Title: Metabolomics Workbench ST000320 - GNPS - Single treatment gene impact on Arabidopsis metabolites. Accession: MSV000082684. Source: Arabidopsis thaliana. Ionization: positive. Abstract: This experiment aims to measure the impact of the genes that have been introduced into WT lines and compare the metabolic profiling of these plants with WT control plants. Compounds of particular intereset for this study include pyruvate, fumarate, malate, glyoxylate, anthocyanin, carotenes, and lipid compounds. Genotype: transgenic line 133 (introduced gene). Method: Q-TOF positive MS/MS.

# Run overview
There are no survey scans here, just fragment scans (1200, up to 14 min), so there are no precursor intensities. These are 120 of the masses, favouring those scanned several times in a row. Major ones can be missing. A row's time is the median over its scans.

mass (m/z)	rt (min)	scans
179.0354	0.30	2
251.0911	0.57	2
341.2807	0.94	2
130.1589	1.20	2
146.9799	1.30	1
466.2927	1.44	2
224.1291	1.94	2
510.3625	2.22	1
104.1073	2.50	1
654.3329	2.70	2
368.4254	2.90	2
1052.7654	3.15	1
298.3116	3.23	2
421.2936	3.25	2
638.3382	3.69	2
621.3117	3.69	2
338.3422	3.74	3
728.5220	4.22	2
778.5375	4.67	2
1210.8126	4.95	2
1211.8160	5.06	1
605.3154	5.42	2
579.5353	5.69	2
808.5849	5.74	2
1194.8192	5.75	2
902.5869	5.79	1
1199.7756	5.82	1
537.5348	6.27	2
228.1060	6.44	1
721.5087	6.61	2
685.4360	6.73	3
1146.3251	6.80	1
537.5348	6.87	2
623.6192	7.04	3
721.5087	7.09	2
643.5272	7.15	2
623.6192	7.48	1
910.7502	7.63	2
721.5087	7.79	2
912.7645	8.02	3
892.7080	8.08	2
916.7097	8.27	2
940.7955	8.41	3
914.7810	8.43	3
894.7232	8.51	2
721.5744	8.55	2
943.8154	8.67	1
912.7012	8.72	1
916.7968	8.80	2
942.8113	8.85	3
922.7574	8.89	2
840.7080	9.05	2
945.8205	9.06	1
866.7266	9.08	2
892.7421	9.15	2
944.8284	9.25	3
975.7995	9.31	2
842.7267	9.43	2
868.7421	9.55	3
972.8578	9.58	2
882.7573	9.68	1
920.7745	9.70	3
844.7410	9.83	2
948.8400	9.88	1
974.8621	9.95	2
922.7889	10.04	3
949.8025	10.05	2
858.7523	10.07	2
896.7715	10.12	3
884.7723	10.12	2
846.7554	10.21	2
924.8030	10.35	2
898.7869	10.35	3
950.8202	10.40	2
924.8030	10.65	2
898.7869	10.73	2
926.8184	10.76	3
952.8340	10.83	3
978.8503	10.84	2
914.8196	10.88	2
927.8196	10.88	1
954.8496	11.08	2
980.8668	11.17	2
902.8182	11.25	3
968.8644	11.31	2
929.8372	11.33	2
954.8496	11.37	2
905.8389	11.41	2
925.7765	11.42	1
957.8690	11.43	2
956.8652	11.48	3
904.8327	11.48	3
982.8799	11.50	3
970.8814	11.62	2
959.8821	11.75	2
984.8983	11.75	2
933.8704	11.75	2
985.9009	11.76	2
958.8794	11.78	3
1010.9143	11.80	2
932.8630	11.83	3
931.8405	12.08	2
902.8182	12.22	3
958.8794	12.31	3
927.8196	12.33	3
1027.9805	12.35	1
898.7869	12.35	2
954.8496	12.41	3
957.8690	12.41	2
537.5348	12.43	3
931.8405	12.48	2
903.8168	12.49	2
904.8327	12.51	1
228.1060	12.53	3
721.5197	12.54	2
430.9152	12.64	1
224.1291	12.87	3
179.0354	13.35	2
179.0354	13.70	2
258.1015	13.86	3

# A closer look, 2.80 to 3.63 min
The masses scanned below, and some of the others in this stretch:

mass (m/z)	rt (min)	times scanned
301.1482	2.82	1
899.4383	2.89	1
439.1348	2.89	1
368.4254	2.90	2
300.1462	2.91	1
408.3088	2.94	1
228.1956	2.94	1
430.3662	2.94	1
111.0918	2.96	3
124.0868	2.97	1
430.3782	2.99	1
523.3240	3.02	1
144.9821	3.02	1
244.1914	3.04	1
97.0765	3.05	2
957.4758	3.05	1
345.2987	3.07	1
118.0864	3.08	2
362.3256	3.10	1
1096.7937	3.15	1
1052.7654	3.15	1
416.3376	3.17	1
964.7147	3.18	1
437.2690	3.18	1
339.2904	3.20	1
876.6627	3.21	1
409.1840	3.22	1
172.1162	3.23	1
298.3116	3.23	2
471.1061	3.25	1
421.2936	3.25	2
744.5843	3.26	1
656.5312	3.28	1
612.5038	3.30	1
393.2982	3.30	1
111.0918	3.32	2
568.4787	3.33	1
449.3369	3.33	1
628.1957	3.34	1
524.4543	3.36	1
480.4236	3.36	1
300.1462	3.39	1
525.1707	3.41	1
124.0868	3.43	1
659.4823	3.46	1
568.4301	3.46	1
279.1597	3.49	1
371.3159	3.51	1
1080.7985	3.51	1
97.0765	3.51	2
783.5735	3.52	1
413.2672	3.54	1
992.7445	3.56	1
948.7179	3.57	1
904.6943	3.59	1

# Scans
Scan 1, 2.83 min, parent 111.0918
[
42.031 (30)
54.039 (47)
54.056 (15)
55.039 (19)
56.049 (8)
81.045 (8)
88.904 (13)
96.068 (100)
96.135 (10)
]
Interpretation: The ion is C6H11N2+. Some main peaks are unassigned, so the spectrum may be mixed.

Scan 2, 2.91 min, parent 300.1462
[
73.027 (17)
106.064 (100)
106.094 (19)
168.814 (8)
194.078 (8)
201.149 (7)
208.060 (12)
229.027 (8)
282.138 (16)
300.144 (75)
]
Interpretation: Fragments with one fitting formula: 106.064 C7H8N+.

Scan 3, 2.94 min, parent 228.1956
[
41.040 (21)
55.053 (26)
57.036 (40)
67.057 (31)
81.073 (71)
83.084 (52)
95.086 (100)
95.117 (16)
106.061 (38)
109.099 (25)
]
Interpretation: Best ion formula, uncertain: C13H26NO2+. Some main peaks are unassigned, so the spectrum may be mixed.

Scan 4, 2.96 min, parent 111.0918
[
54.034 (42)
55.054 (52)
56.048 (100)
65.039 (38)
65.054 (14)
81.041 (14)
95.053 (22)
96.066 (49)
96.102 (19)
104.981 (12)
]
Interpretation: The ion is C6H11N2+. (p = 0.99).
Peaks: 65.039 C5H5+ (CH6N2 lost); 56.048 C3H6N+ (C3H5N lost); 55.054 C4H7+ (C2H4N2 lost); 54.034 C3H4N+ (C3H7N lost)

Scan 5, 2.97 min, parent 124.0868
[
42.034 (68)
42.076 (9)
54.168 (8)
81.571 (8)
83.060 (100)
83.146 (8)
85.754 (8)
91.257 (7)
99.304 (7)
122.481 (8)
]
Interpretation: The ion is C6H10N3+. (p = 0.97).
Peaks: 83.060 C4H7N2+ (C2H3N lost); 42.034 C2H4N+ (C4H6N2 lost)

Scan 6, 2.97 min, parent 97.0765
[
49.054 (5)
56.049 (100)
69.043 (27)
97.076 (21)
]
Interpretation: The ion is C5H9N2+. (p = 0.96).
Peaks: 97.076 precursor; 56.049 C3H6N+ (C2H3N lost)

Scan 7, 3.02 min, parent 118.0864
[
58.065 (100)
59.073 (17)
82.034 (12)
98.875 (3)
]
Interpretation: The ion is C5H12NO2+. (p = 1.00).
Peaks: 58.065 C3H8N+ (C2H4O2 lost)

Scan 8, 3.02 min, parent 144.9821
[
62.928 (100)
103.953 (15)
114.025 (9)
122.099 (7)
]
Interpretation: Best ion formula, uncertain: C2H7ClO3P+. Some main peaks are unassigned, so the spectrum may be mixed.

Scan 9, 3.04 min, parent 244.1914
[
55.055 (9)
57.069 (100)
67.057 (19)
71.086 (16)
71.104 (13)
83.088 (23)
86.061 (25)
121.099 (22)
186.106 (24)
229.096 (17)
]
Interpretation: The ion is C13H26NO3+.

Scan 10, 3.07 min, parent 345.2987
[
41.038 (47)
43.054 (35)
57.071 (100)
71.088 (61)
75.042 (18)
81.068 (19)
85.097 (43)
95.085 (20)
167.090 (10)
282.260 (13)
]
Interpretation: Best ion formula, uncertain: C20H41O4+. A better scan would help confirm this.

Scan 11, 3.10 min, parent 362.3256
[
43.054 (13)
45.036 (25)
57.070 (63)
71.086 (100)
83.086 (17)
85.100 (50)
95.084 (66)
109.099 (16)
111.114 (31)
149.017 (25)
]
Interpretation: Fragments with one fitting formula: 71.086 C5H11+, 57.070 C4H9+, 43.054 C3H7+.

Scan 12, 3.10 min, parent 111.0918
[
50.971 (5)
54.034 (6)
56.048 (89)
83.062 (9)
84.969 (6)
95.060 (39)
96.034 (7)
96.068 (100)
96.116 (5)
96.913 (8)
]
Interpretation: The ion is C6H11N2+. (p = 1.00).
Peaks: 95.060 C5H7N2+ (CH4 lost); 54.034 C3H4N+ (C3H7N lost)

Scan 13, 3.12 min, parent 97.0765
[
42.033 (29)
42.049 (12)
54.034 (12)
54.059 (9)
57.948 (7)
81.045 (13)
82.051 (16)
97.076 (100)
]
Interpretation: Likely formula C5H8N2 ([M+H]+, ion C5H9N2+).

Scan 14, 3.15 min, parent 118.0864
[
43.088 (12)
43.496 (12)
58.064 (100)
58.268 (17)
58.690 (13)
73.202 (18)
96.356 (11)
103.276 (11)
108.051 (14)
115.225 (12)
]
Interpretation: The ion is C5H12NO2+. Some main peaks are unassigned, so the spectrum may be mixed.

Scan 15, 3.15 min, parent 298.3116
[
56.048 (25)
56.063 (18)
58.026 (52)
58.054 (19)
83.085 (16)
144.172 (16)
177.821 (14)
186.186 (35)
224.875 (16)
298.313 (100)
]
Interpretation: Fragments with one fitting formula: 83.085 C6H11+.

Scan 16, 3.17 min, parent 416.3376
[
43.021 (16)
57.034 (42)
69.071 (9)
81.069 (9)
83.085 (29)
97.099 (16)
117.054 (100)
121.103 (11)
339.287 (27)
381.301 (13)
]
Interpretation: Fragments with one fitting formula: 117.054 C5H9O3+, 83.085 C6H11+.

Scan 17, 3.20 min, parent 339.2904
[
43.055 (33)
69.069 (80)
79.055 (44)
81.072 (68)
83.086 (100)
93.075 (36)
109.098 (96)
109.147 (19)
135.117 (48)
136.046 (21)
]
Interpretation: The ion is C21H39O3+. Some main peaks are unassigned, so the spectrum may be mixed.

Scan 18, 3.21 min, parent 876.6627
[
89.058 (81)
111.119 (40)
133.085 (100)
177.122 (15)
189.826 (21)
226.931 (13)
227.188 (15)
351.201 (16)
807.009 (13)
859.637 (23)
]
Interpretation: Best ion formula, uncertain: C44H94NO15+.

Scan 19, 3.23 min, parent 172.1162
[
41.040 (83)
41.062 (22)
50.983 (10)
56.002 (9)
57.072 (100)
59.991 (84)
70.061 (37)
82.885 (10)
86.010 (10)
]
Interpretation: The ion is C9H18NS+. A better scan would help confirm this. Some main peaks are unassigned, so the spectrum may be mixed.

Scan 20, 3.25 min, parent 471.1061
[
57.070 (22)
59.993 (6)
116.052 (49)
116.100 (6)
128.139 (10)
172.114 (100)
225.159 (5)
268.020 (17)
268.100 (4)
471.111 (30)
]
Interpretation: Likely aluminium adduct ion: AlC17H25O12Na+. (p = 0.61)

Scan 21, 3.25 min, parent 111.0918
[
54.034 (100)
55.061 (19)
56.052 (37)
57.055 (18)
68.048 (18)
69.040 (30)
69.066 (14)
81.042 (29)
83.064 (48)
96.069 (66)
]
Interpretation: The ion is C6H11N2+.

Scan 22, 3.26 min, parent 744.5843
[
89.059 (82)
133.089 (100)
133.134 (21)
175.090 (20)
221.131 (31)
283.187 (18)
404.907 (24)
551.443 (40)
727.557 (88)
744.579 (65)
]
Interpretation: Losses from the precursor: NH3 to 727.557. Fragments with one fitting formula: 133.134 C6H17N2O+, 89.059 C4H9O2+.

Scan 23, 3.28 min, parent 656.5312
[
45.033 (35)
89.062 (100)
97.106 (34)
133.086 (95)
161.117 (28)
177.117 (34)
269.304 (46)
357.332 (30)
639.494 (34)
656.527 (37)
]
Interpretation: Likely formula C34H70O10 ([M+NH4]+, ion C34H74NO10+). Some main peaks are unassigned, so the spectrum may be mixed.

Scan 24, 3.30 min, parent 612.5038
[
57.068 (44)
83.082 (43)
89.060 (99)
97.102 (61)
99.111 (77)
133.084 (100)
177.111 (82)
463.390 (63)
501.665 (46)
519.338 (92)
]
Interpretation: Best ion formula, uncertain: C32H70NO9+. Some main peaks are unassigned, so the spectrum may be mixed.

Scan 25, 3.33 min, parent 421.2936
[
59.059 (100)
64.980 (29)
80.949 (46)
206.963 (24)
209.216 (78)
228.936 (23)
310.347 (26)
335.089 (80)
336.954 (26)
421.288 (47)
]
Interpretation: Best ion formula, uncertain: C23H42NaO5+. Another ion of the same compound would help confirm this. Some main peaks are unassigned, so the spectrum may be mixed.

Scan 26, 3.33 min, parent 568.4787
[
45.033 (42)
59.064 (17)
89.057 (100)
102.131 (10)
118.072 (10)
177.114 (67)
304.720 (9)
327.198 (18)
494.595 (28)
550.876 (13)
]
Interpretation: Best ion formula, uncertain: C30H66NO8+. Some main peaks are unassigned, so the spectrum may be mixed.

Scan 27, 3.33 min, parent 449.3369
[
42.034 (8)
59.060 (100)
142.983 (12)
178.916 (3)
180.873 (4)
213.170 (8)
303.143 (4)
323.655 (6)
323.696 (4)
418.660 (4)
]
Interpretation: Fragments with one fitting formula: 59.060 C2H7N2+, 42.034 C2H4N+.

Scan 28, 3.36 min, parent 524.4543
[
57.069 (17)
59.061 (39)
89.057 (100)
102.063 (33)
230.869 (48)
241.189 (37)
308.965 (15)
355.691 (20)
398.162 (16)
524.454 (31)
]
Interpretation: Best ion formula, uncertain: C28H62NO7+. A better scan would help confirm this. Some main peaks are unassigned, so the spectrum may be mixed.

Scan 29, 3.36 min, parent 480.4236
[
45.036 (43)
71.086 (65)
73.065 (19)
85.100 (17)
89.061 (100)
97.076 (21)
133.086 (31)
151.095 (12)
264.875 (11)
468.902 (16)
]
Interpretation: Fragments with one fitting formula: 133.086 C6H13O3+, 97.076 C5H9N2+, 73.065 C4H9O+, 71.086 C5H11+.

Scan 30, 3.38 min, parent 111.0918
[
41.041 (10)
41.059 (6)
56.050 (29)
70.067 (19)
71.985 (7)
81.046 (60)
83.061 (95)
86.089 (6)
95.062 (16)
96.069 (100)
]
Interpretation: The ion is C6H11N2+. A better scan would help confirm this.

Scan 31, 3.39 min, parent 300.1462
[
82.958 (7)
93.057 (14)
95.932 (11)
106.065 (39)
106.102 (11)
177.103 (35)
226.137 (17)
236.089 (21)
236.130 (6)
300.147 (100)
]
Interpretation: Losses from the precursor: CH2O2 + H2O to 236.130. Fragments with one fitting formula: 106.065 C7H8N+.

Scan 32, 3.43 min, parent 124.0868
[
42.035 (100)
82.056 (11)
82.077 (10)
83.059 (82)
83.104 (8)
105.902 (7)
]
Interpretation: Best ion formula, uncertain: C6H10N3+.

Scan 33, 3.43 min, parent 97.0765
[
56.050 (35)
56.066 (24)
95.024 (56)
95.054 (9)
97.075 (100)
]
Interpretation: Best ion formula, uncertain: C5H9N2+.

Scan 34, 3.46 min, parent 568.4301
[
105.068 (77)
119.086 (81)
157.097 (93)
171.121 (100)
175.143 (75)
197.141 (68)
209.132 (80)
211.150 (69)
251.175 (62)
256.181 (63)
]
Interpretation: Fragments with one fitting formula: 157.097 C7H13N2O2+.

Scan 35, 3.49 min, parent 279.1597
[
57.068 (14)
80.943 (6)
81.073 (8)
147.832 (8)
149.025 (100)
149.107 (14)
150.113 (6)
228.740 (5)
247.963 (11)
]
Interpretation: Likely formula C16H22O4 ([M+H]+, ion C16H23O4+). Some main peaks are unassigned, so the spectrum may be mixed.

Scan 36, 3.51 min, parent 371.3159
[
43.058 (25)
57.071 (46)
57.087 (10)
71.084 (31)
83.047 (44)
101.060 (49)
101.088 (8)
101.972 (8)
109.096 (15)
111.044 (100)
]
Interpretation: The ion is C22H43O4+.

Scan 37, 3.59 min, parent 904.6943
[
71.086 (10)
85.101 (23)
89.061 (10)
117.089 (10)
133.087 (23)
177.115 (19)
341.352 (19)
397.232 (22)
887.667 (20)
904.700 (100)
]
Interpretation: Losses from the precursor: NH3 to 887.667. Fragments with one fitting formula: 85.101 C6H13+.

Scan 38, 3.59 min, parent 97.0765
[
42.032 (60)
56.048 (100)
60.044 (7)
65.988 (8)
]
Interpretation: Best ion formula, uncertain: C5H9N2+. Some main peaks are unassigned, so the spectrum may be mixed.

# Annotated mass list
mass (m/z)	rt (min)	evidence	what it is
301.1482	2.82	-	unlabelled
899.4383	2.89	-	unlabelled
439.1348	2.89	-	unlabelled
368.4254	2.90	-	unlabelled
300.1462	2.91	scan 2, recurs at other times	unlabelled (perhaps background, or a peak's tail)
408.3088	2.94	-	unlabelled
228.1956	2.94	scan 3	tentatively C13H26NO2+ (the spectrum may be mixed)
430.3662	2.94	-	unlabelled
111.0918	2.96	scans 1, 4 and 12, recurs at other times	probably C6H11N2+ (the spectrum may be mixed) (perhaps background, or a peak's tail)
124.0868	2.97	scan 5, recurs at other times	C6H10N3+ (perhaps background, or a peak's tail)
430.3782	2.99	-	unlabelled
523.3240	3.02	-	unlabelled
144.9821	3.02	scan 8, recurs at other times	tentatively C2H7ClO3P+ (the spectrum may be mixed) (perhaps background, or a peak's tail)
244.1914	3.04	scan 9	probably C13H26NO3+
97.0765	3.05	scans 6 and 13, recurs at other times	probably C5H8N2 [M+H]+ (perhaps background, or a peak's tail)
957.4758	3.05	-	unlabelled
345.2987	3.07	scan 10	tentatively C20H41O4+
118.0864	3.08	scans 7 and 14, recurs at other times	C5H12NO2+ (perhaps background, or a peak's tail)
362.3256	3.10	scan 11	unlabelled
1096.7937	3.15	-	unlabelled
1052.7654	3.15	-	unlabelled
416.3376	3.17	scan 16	unlabelled
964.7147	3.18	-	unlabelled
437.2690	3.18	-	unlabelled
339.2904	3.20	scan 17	probably C21H39O3+ (the spectrum may be mixed)
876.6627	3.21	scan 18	tentatively C44H94NO15+
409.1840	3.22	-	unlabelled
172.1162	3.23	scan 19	probably C9H18NS+ (the spectrum may be mixed)
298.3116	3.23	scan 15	unlabelled
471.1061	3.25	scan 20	probably an aluminium adduct ion
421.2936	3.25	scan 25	tentatively C23H42NaO5+ (the spectrum may be mixed)
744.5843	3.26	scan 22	unlabelled
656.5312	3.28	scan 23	probably C34H70O10 [M+NH4]+ (the spectrum may be mixed)
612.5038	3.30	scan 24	tentatively C32H70NO9+ (the spectrum may be mixed)
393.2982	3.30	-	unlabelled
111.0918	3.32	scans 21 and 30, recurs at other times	probably C6H11N2+ (perhaps background, or a peak's tail)
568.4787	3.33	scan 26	tentatively C30H66NO8+ (the spectrum may be mixed)
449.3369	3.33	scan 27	unlabelled
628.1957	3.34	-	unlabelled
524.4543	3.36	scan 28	tentatively C28H62NO7+ (the spectrum may be mixed)
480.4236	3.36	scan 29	unlabelled
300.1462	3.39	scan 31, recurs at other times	unlabelled (perhaps background, or a peak's tail)
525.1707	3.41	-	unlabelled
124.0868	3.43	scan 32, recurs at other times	tentatively C6H10N3+ (perhaps background, or a peak's tail)
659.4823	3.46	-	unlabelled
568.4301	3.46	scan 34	unlabelled
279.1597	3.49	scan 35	probably C16H22O4 [M+H]+ (the spectrum may be mixed)
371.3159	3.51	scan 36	probably C22H43O4+
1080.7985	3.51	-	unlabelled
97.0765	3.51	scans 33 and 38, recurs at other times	tentatively C5H9N2+ (perhaps background, or a peak's tail)
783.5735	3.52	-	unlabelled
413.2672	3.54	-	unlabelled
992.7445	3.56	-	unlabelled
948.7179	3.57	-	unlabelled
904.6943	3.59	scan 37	unlabelled